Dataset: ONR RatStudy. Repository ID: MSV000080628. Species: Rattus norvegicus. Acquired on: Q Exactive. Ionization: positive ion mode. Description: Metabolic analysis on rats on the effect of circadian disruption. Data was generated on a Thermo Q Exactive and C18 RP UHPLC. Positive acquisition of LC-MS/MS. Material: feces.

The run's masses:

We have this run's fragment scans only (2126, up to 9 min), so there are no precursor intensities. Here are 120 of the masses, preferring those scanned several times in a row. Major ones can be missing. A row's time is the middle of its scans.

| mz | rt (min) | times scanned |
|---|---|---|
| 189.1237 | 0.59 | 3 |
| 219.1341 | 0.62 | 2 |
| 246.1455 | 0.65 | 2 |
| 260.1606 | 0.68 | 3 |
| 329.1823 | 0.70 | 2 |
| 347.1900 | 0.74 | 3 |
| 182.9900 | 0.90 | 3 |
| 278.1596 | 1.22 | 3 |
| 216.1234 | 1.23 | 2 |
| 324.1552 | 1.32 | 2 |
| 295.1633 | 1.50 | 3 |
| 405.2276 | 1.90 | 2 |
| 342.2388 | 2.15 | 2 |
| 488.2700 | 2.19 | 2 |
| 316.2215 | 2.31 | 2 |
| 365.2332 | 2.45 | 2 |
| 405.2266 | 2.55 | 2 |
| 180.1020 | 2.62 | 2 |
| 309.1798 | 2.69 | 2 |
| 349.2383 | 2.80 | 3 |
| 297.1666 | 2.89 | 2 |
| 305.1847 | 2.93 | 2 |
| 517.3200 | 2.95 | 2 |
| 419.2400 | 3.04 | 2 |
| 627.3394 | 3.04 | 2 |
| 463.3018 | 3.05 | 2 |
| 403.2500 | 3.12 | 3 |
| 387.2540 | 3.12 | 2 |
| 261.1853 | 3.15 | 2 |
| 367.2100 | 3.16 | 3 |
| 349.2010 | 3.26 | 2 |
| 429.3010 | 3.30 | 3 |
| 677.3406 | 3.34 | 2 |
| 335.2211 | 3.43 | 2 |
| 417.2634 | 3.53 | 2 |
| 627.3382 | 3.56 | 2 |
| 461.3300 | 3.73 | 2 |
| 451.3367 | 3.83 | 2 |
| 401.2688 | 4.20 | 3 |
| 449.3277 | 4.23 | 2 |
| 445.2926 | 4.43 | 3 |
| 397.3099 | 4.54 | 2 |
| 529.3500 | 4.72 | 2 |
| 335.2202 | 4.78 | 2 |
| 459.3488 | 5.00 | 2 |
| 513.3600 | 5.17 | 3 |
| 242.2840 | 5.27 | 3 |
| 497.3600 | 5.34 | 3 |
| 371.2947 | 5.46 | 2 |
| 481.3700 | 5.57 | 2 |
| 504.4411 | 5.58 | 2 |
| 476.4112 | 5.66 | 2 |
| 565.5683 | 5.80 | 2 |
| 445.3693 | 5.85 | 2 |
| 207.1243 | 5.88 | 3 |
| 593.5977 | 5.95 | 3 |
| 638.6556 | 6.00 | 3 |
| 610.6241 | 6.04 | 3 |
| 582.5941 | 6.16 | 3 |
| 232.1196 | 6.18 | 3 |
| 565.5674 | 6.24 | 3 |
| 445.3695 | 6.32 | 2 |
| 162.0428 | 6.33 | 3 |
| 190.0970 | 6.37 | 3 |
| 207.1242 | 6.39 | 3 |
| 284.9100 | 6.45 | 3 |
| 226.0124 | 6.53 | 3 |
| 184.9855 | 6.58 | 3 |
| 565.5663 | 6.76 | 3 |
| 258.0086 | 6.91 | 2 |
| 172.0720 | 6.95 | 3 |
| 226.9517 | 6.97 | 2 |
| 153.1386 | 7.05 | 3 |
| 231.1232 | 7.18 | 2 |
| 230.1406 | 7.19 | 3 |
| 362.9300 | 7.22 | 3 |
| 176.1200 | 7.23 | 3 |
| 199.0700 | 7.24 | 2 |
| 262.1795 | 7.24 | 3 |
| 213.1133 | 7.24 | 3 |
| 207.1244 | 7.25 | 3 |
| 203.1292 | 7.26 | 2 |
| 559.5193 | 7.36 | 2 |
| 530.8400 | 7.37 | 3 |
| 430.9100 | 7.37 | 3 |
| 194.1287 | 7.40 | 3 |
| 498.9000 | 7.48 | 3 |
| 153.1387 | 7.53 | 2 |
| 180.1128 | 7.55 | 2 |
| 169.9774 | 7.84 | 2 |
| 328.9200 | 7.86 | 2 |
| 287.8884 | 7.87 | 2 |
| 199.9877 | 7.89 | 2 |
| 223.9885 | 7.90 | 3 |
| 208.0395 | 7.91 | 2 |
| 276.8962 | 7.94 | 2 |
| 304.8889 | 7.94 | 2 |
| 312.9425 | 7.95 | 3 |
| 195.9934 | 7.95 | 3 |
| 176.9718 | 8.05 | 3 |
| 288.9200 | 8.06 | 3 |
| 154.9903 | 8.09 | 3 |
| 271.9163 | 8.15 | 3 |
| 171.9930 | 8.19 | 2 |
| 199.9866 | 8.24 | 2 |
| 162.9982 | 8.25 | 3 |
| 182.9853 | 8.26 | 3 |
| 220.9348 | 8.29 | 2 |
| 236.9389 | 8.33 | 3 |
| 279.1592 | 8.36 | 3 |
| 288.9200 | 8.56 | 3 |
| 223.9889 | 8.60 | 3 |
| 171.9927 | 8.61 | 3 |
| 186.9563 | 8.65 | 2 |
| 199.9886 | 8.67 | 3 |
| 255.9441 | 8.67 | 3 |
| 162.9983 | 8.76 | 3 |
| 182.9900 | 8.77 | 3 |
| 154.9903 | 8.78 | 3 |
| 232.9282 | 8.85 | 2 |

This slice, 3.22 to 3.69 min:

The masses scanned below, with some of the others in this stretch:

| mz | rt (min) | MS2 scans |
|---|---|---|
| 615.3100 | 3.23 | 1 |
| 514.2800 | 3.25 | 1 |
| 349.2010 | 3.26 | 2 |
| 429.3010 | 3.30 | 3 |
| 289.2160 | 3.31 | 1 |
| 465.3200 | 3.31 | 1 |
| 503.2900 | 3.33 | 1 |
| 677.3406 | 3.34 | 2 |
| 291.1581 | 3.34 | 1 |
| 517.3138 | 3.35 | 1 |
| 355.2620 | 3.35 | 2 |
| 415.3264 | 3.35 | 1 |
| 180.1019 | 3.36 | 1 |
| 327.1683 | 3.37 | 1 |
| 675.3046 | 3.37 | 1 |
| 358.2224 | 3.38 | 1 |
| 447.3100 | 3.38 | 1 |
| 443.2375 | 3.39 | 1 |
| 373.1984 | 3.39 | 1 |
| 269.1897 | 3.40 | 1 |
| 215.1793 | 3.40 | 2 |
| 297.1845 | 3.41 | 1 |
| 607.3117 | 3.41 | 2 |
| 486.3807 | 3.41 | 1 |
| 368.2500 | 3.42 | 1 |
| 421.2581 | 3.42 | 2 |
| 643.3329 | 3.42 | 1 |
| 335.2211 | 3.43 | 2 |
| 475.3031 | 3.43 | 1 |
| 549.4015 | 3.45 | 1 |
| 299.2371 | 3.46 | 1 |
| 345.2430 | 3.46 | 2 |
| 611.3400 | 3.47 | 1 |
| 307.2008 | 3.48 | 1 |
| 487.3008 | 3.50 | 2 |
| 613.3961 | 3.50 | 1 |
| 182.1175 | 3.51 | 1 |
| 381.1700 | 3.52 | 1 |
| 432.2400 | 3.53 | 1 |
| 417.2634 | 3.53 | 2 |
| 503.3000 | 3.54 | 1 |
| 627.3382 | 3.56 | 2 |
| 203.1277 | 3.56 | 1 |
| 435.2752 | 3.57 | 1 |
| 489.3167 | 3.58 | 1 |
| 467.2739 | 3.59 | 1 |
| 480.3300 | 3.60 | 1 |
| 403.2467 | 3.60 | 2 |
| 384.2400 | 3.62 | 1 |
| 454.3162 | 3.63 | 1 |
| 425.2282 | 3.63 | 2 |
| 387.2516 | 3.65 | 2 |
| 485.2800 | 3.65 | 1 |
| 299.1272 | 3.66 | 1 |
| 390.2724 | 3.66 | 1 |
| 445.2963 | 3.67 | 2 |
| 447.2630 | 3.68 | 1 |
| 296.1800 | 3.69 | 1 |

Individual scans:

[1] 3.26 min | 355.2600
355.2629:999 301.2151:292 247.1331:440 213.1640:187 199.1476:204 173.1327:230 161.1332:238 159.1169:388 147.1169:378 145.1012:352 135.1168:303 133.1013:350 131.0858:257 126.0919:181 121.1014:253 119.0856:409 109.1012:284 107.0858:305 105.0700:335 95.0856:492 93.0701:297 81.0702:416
Candidate ion formulas, none certain: C19H35N2O4+ 0.12. Low-mass fragments fit 173.1327 C13H17+, 161.1332 C12H17+, 159.1169 C12H15+, 147.1169 C11H15+, 145.1012 C11H13+, 135.1168 C10H15+, 133.1013 C10H13+, 131.0858 C10H11+, 126.0919 C7H12NO+, 121.1014 C9H13+, 119.0856 C9H11+, 109.1012 C8H13+, 107.0858 C8H11+, 105.0700 C8H9+, 95.0856 C7H11+, 93.0701 C7H9+, 81.0702 C6H9+.

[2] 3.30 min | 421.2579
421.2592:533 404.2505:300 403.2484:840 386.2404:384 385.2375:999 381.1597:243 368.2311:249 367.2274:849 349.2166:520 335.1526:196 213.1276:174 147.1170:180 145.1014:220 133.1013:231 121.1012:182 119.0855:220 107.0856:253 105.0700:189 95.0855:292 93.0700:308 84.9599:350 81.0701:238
C24H37O6+; most likely C24H36O6 as [M+H]+. No structure assigned.
Peak assignments: m/z 421.2592 C24H37O6+ precursor; m/z 403.2484 C24H35O5+ (H2O lost); m/z 385.2375 C24H33O4+ (2 H2O lost); m/z 367.2274 C24H31O3+ (3 H2O lost); m/z 349.2166 C24H29O2+; m/z 213.1276 C15H17O+; m/z 147.1170 C11H15+; m/z 145.1014 C11H13+; m/z 133.1013 C10H13+; m/z 121.1012 C9H13+; m/z 119.0855 C9H11+; m/z 107.0856 C8H11+; m/z 105.0700 C8H9+; m/z 95.0855 C7H11+; m/z 93.0700 C7H9+; m/z 81.0701 C6H9+

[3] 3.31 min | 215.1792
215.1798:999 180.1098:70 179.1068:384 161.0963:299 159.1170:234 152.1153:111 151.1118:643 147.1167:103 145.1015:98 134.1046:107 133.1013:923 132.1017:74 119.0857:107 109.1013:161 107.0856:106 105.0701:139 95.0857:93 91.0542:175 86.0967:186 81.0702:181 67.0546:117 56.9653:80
Mass differences fit C4H8 to 159.1170, C5H8 to 147.1167. Low-mass fragments fit 159.1170 C12H15+, 147.1167 C11H15+, 145.1015 C11H13+, 133.1013 C10H13+, 119.0857 C9H11+, 109.1013 C8H13+, 107.0856 C8H11+, 105.0701 C8H9+, 95.0857 C7H11+, 91.0542 C7H7+, 81.0702 C6H9+, 67.0546 C5H7+.

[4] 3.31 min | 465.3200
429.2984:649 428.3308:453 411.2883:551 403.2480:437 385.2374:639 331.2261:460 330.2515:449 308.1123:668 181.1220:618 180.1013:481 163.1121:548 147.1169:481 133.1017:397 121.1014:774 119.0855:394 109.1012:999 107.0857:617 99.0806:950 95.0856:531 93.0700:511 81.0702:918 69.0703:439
Tentatively Ecdysone, CC(C(O)CCC(C)(C)O)C1CCC2(O)C3=CC(=O)C4CC(O)C(O)CC4(C)C3CCC12C or a related isomer (C27H44O6, [M+H]+).
Peak assignments: m/z 429.2984 C27H41O4+ (2 H2O lost); m/z 411.2883 C27H39O3+ (3 H2O lost); m/z 403.2480 C24H35O5+; m/z 385.2374 C24H33O4+; m/z 331.2261 C21H31O3+ (C6H14O3 lost); m/z 181.1220 C11H17O2+; m/z 163.1121 C11H15O+; m/z 147.1169 C11H15+; m/z 133.1017 C10H13+; m/z 121.1014 C9H13+; m/z 119.0855 C9H11+; m/z 109.1012 C8H13+; m/z 107.0857 C8H11+; m/z 99.0806 C6H11O+; m/z 95.0856 C7H11+; m/z 93.0700 C7H9+; m/z 81.0702 C6H9+; m/z 69.0703 C5H9+
Ranked candidates for C27H44O6 [M+H]+: 0.22 Ecdysone, CC(C(O)CCC(C)(C)O)C1CCC2(O)C3=CC(=O)C4CC(O)C(O)CC4(C)C3CCC12C; 0.10 CC(C)(O)CCC(O)C(C)(O)C1CCC2C3=CC(=O)C4CC(O)C(O)CC4(C)C3CCC21C; 0.04 2-Deoxy-20-hydroxyecdysone, CC(C)(O)CCC(O)C(C)(O)C1CCC2(O)C3=CC(=O)C4CC(O)CCC4(C)C3CCC12C; 0.64 other

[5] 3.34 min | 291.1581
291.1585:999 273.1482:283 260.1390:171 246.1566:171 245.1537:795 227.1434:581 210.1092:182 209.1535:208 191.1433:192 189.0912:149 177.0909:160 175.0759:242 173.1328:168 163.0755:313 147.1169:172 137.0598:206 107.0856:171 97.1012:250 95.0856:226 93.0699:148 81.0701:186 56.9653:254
Tentative composition C17H23O4+.
Peak assignments: m/z 291.1585 C17H23O4+ precursor; m/z 273.1482 C17H21O3+ (H2O lost); m/z 245.1537 C16H21O2+ (CH2O2 lost); m/z 227.1434 C16H19O+ (CH2O2 + H2O lost); m/z 209.1535 C13H21O2+ (C4H2O2 lost); m/z 191.1433 C13H19O+ (C4H4O3 lost); m/z 189.0912 C12H13O2+ (C5H10O2 lost); m/z 177.0909 C11H13O2+ (C6H10O2 lost); m/z 175.0759 C11H11O2+ (C6H12O2 lost); m/z 173.1328 C13H17+ (C4H6O4 lost); m/z 163.0755 C10H11O2+ (C7H12O2 lost); m/z 147.1169 C11H15+ (C6H8O4 lost); m/z 137.0598 C8H9O2+ (C9H14O2 lost); m/z 107.0856 C8H11+ (C9H12O4 lost); m/z 97.1012 C7H13+ (C10H10O4 lost); m/z 95.0856 C7H11+ (C10H12O4 lost); m/z 93.0699 C7H9+ (C10H14O4 lost); m/z 81.0701 C6H9+

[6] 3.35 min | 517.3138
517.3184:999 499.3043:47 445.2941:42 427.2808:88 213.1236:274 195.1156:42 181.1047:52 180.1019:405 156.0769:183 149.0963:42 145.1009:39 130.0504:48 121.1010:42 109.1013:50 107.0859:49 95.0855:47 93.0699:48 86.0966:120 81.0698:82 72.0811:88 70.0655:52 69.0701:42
Mass differences fit H2O to 499.3043. Low-mass fragments fit 145.1009 C11H13+, 130.0504 C5H8NO3+, 121.1010 C9H13+, 109.1013 C8H13+, 107.0859 C8H11+, 95.0855 C7H11+, 93.0699 C7H9+, 86.0966 C5H12N+, 81.0698 C6H9+, 72.0811 C4H10N+, 70.0655 C4H8N+, 69.0701 C5H9+.

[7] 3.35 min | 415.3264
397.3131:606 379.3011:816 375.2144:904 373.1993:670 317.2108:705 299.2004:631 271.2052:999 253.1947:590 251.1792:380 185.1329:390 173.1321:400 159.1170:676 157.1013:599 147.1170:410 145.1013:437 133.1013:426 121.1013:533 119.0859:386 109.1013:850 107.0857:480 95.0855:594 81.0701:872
Low-mass fragments fit 173.1321 C13H17+, 159.1170 C12H15+, 157.1013 C12H13+, 147.1170 C11H15+, 145.1013 C11H13+, 133.1013 C10H13+, 121.1013 C9H13+, 119.0859 C9H11+, 109.1013 C8H13+, 107.0857 C8H11+, 95.0855 C7H11+, 81.0701 C6H9+.

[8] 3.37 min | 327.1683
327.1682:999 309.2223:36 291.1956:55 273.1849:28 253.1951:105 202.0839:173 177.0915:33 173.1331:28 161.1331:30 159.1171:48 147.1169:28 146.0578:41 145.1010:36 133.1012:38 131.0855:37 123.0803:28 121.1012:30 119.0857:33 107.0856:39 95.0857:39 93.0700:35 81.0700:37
Low-mass fragments fit 173.1331 C13H17+, 161.1331 C12H17+, 159.1171 C12H15+, 147.1169 C11H15+, 145.1010 C11H13+, 133.1012 C10H13+, 131.0855 C10H11+, 121.1012 C9H13+, 119.0857 C9H11+, 107.0856 C8H11+, 95.0857 C7H11+, 93.0700 C7H9+, 81.0700 C6H9+.

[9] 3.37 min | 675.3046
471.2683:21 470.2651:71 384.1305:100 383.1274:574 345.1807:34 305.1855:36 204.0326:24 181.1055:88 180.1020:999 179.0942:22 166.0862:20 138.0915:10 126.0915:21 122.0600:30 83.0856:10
Tentative composition C34H44N4NaO9+. This ion alone may not settle the call.
Peak assignments: m/z 180.1020 C10H14NO2+

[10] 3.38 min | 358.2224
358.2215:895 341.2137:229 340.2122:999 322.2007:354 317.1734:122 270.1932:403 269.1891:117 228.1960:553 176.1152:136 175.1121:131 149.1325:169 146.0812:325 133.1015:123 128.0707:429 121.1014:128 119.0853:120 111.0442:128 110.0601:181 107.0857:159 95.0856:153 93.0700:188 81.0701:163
Tentative composition C18H32NO6+. A better scan would help confirm this.
Peak assignments: m/z 358.2215 C18H32NO6+ precursor; m/z 340.2122 C18H30NO5+ (H2O lost); m/z 322.2007 C18H28NO4+ (2 H2O lost); m/z 228.1960 C13H26NO2+ (C5H6O4 lost); m/z 175.1121 C12H15O+; m/z 149.1325 C11H17+; m/z 146.0812 C6H12NO3+; m/z 133.1015 C10H13+; m/z 128.0707 C6H10NO2+; m/z 121.1014 C9H13+; m/z 119.0853 C9H11+; m/z 111.0442 C6H7O2+; m/z 110.0601 C6H8NO+; m/z 107.0857 C8H11+; m/z 95.0856 C7H11+; m/z 93.0700 C7H9+; m/z 81.0701 C6H9+

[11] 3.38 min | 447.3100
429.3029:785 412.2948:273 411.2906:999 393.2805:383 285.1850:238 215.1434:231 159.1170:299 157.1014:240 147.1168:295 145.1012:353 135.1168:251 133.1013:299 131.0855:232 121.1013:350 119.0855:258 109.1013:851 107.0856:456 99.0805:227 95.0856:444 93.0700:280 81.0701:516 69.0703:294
Elutes with scan 4, and together they fit one molecule, C27H44O6, as [M+H]+ there and [M+H-H2O]+ here. Going by this scan only: Mass differences fit 2 H2O to 411.2906, 3 H2O to 393.2805. Low-mass fragments fit 159.1170 C12H15+, 157.1014 C12H13+, 147.1168 C11H15+, 145.1012 C11H13+, 135.1168 C10H15+, 133.1013 C10H13+, 131.0855 C10H11+, 121.1013 C9H13+, 119.0855 C9H11+, 109.1013 C8H13+, 107.0856 C8H11+, 95.0856 C7H11+, 93.0700 C7H9+, 81.0701 C6H9+, 69.0703 C5H9+.

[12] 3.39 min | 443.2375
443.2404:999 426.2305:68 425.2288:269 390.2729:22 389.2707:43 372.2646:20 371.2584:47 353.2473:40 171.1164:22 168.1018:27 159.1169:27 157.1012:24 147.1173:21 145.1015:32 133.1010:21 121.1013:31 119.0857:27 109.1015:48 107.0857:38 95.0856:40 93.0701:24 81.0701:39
Comes out with scan 2, and the two masses fit one molecule, C24H36O6, as [M+H]+ there and [M+Na]+ here. From this scan alone: Candidate ion formulas, none certain: C19H40O9P+ 0.50; C25H35N2O3S+ 0.39. Mass differences fit H2O to 425.2288. Low-mass fragments fit 171.1164 C13H15+, 159.1169 C12H15+, 157.1012 C12H13+, 147.1173 C11H15+, 145.1015 C11H13+, 133.1010 C10H13+, 121.1013 C9H13+, 119.0857 C9H11+, 109.1015 C8H13+, 107.0857 C8H11+, 95.0856 C7H11+, 93.0701 C7H9+, 81.0701 C6H9+.

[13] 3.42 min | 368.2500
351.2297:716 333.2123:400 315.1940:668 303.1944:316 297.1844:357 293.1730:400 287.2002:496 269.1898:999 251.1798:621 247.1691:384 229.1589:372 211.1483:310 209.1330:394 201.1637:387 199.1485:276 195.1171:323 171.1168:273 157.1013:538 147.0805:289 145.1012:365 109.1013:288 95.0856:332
Mass differences fit H2O + NH3 to 333.2123. Low-mass fragments fit 157.1013 C12H13+, 145.1012 C11H13+, 109.1013 C8H13+, 95.0856 C7H11+.

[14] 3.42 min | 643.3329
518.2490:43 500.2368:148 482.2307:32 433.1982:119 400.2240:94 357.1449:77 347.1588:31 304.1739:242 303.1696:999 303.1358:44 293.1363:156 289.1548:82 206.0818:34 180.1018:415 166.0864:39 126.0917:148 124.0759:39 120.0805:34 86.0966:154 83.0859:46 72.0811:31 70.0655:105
C33H47N4O9+; most likely C33H46N4O9 as [M+H]+. No structure assigned. A better scan would help confirm this.
Peak assignments: m/z 518.2490 C26H36N3O8+ (C7H11NO lost); m/z 500.2368 C26H34N3O7+ (C7H13NO2 lost); m/z 433.1982 C22H29N2O7+; m/z 400.2240 C22H30N3O4+; m/z 357.1449 C19H21N2O5+; m/z 303.1696 C17H23N2O3+; m/z 303.1358 C16H19N2O4+; m/z 293.1363 C11H21N2O7+; m/z 289.1548 C16H21N2O3+; m/z 180.1018 C10H14NO2+; m/z 126.0917 C7H12NO+; m/z 86.0966 C5H12N+; m/z 83.0859 C6H11+; m/z 70.0655 C4H8N+

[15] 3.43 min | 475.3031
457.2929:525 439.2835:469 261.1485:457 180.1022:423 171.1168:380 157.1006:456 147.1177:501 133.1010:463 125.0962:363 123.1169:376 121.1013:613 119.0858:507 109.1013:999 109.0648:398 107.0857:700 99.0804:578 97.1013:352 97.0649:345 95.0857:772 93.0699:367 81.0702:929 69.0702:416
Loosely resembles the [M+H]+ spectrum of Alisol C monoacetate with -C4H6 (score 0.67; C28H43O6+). Candidate ion formulas, none certain: C28H43O6+ 0.64; C26H44NaO6+ 0.11. Assuming C28H43O6+: assigned ions: 457.2929 C28H41O5+, 439.2835 C28H39O4+, 261.1485 C16H21O3+, 171.1168 C13H15+, 157.1006 C12H13+, 147.1177 C11H15+, 133.1010 C10H13+, 125.0962 C8H13O+, 123.1169 C9H15+, 121.1013 C9H13+, 119.0858 C9H11+, 109.1013 C8H13+, 109.0648 C7H9O+, 107.0857 C8H11+, 99.0804 C6H11O+, 97.1013 C7H13+, 97.0649 C6H9O+, 95.0857 C7H11+, 93.0699 C7H9+, 81.0702 C6H9+, 69.0702 C5H9+. Mass differences fit H2O to 457.2929, 2 H2O to 439.2835.

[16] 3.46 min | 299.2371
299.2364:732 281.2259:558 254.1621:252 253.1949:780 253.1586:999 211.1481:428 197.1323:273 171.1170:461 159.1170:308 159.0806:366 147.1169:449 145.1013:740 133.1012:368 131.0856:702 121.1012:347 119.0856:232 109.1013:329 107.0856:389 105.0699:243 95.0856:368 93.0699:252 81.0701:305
Composition C21H31O+; not identified further.
Peak assignments: m/z 299.2364 C21H31O+ precursor; m/z 281.2259 C21H29+ (H2O lost); m/z 253.1949 C19H25+ (C2H6O lost); m/z 211.1481 C16H19+ (C5H12O lost); m/z 197.1323 C15H17+ (C6H14O lost); m/z 171.1170 C13H15+ (C8H16O lost); m/z 159.1170 C12H15+ (C9H16O lost); m/z 159.0806 C11H11O+ (C10H20 lost); m/z 147.1169 C11H15+ (C10H16O lost); m/z 145.1013 C11H13+ (C10H18O lost); m/z 133.1012 C10H13+ (C11H18O lost); m/z 131.0856 C10H11+ (C11H20O lost); m/z 121.1012 C9H13+ (C12H18O lost); m/z 119.0856 C9H11+ (C12H20O lost); m/z 109.1013 C8H13+ (C13H18O lost); m/z 107.0856 C8H11+ (C13H20O lost); m/z 105.0699 C8H9+ (C13H22O lost); m/z 95.0856 C7H11+; m/z 93.0699 C7H9+; m/z 81.0701 C6H9+

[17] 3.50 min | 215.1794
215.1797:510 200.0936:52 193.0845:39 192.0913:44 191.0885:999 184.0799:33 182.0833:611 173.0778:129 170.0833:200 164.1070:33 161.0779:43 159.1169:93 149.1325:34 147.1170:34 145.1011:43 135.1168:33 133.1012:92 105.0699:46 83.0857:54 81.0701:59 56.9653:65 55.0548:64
Composition C16H23+; not identified further. A better scan would help confirm this. Some main peaks are unassigned, so the spectrum may be mixed.

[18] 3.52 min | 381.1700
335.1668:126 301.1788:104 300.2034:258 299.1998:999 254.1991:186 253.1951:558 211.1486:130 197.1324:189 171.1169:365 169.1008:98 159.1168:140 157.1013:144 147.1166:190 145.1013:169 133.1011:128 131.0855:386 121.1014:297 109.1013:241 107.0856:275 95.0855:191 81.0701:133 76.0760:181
Low-mass fragments fit 171.1169 C13H15+, 169.1008 C13H13+, 159.1168 C12H15+, 157.1013 C12H13+, 147.1166 C11H15+, 145.1013 C11H13+, 133.1011 C10H13+, 131.0855 C10H11+, 121.1014 C9H13+, 109.1013 C8H13+, 107.0856 C8H11+, 95.0855 C7H11+, 81.0701 C6H9+, 76.0760 C3H10NO+.

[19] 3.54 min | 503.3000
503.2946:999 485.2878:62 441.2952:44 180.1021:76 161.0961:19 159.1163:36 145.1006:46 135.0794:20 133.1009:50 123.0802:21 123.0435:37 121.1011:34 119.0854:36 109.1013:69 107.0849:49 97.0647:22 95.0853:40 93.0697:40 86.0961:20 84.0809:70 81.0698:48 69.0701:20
Mass differences fit H2O to 485.2878. Low-mass fragments fit 159.1163 C12H15+, 133.1009 C10H13+, 121.1011 C9H13+, 119.0854 C9H11+, 109.1013 C8H13+, 107.0849 C8H11+, 95.0853 C7H11+, 93.0697 C7H9+, 86.0961 C5H12N+, 84.0809 C5H10N+, 81.0698 C6H9+, 69.0701 C5H9+.

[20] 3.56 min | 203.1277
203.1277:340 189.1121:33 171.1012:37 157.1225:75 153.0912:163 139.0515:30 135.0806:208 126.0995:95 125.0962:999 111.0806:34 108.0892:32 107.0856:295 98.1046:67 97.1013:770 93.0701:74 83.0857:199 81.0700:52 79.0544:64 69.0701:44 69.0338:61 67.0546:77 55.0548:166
Tentatively COC(=O)CCCCCCCC(=O)O (C10H18O4, [M+H]+).
Peak assignments: m/z 203.1277 C10H19O4+ precursor; m/z 157.1225 C9H17O2+ (CH2O2 lost); m/z 153.0912 C9H13O2+; m/z 135.0806 C9H11O+; m/z 125.0962 C8H13O+ (C2H6O3 lost); m/z 107.0856 C8H11+; m/z 97.1013 C7H13+ (C3H6O4 lost); m/z 93.0701 C7H9+; m/z 83.0857 C6H11+ (C4H8O4 lost); m/z 81.0700 C6H9+ (C4H10O4 lost); m/z 79.0544 C6H7+; m/z 69.0701 C5H9+ (C5H10O4 lost); m/z 69.0338 C4H5O+ (C6H14O3 lost); m/z 67.0546 C5H7+ (C5H12O4 lost); m/z 55.0548 C4H7+ (C6H12O4 lost)
Ranked candidates for C10H18O4 [M+H]+: 0.66 COC(=O)CCCCCCCC(=O)O; 0.09 Sebacic acid, O=C(O)CCCCCCCCC(=O)O; 0.25 other

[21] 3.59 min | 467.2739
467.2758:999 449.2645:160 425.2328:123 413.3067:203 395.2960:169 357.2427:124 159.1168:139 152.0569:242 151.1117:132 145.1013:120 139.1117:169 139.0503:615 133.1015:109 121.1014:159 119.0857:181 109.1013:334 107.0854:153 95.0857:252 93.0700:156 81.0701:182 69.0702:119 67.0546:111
Tentative composition C27H40NaO5+. This ion alone may not settle the call.
Peak assignments: m/z 467.2758 C27H40NaO5+ precursor; m/z 449.2645 C27H38NaO4+ (H2O lost); m/z 425.2328 C24H34NaO5+ (C3H6 lost); m/z 159.1168 C12H15+; m/z 151.1117 C10H15O+; m/z 145.1013 C11H13+; m/z 139.1117 C9H15O+; m/z 133.1015 C10H13+; m/z 121.1014 C9H13+; m/z 119.0857 C9H11+; m/z 109.1013 C8H13+; m/z 107.0854 C8H11+; m/z 95.0857 C7H11+; m/z 93.0700 C7H9+; m/z 81.0701 C6H9+; m/z 69.0702 C5H9+; m/z 67.0546 C5H7+

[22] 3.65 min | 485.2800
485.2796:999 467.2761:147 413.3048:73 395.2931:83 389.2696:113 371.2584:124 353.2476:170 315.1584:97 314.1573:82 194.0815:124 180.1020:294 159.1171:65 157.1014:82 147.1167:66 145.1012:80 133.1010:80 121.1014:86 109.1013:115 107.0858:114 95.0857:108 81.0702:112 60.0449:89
Low-mass fragments fit 159.1171 C12H15+, 157.1014 C12H13+, 147.1167 C11H15+, 145.1012 C11H13+, 133.1010 C10H13+, 121.1014 C9H13+, 109.1013 C8H13+, 107.0858 C8H11+, 95.0857 C7H11+, 81.0702 C6H9+, 60.0449 C2H6NO+.

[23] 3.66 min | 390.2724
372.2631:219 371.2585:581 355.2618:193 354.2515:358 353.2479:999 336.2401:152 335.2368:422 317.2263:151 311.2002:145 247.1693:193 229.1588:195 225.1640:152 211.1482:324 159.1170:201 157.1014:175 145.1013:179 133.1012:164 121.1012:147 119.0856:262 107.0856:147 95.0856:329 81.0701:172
Likely CC(CCC(=O)O)C1CCC2C3C(O)C(O)C4CC(O)CCC4(C)C3CC(O)C12C or a close isomer (C24H40O6, [M+H-2H2O]+). The selected precursor is its M+1 isotope peak.

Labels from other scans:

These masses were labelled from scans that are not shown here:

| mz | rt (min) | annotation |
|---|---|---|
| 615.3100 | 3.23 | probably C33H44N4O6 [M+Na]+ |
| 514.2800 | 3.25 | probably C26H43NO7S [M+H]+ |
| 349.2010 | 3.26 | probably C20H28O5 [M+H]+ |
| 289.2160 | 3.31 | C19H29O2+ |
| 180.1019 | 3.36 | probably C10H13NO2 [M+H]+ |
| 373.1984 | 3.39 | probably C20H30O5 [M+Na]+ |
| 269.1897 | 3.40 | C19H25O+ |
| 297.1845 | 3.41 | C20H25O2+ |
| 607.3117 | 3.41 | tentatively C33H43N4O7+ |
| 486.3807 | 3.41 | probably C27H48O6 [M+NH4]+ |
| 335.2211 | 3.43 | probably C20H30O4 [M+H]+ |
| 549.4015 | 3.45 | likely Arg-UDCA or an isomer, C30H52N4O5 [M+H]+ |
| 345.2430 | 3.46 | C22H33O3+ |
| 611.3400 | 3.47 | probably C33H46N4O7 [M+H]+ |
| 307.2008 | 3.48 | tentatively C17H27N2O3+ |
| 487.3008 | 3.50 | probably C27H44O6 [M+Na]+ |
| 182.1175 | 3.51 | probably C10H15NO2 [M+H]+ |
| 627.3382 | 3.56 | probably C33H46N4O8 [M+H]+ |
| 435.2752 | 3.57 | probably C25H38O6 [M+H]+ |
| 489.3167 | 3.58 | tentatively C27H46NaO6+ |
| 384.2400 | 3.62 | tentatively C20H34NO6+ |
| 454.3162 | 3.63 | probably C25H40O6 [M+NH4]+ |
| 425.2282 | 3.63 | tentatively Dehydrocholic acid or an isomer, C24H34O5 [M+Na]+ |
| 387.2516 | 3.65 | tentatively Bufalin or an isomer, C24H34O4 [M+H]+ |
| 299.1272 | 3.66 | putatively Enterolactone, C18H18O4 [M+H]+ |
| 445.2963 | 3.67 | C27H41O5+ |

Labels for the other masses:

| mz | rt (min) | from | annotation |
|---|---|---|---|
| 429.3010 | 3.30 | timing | probably [M+H-2H2O]+ of the molecule that gives 465.3200 (tentatively Ecdysone or an isomer) |
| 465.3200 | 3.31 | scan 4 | tentatively Ecdysone or an isomer, C27H44O6 [M+H]+ |
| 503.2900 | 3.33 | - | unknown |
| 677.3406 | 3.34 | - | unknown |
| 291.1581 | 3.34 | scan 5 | tentatively C17H23O4+ |
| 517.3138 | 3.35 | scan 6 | unknown |
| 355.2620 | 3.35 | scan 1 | unknown |
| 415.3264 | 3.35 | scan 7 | unknown |
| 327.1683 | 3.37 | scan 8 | unknown |
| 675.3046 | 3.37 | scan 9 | tentatively C34H44N4NaO9+ |
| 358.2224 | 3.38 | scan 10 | tentatively C18H32NO6+ |
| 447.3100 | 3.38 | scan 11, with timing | probably [M+H-H2O]+ of the molecule that gives 465.3200 (tentatively Ecdysone or an isomer) |
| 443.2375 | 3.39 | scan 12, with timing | probably [M+Na]+ of the molecule that gives 421.2581 (C24H36O6) |
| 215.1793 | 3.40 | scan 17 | probably C16H23+ (the spectrum may be mixed) |
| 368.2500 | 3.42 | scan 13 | unknown |
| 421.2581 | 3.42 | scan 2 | probably C24H36O6 [M+H]+ |
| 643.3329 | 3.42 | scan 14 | probably C33H46N4O9 [M+H]+ |
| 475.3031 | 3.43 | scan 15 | unknown |
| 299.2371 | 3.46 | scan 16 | C21H31O+ |
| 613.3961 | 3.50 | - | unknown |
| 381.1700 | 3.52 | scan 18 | unknown |
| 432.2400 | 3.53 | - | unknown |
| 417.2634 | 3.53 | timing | probably [M+H-H2O]+ of the molecule that gives 435.2752 (C25H38O6) |
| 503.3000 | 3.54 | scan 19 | unknown |
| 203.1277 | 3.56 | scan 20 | tentatively COC(=O)CCCCCCCC(=O)O, C10H18O4 [M+H]+ |
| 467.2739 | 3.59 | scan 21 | tentatively C27H40NaO5+ |
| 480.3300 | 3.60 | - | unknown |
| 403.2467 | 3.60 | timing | probably [M+H]+ of the molecule that gives 425.2282 (tentatively Dehydrocholic acid or an isomer) |
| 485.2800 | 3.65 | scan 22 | unknown |
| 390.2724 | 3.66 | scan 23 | perhaps an isotope peak of C24H37O4+ |
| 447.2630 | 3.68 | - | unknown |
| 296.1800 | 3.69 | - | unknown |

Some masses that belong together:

- At 3.31 min, 3 masses probably come from one molecule, tentatively Ecdysone or an isomer (C27H44O6): 465.3200 [M+H]+, 447.3100 [M+H-H2O]+ and 429.3010 [M+H-2H2O]+.
- At 3.42 min, 2 masses probably come from one molecule, C24H36O6: 421.2581 [M+H]+ and 443.2375 [M+Na]+.
- At 3.57 min, 2 masses probably come from one molecule, C25H38O6: 435.2752 [M+H]+ and 417.2634 [M+H-H2O]+.
- At 3.63 min, 2 masses probably come from one molecule, tentatively Dehydrocholic acid or an isomer (C24H34O5): 425.2282 [M+Na]+ and 403.2467 [M+H]+.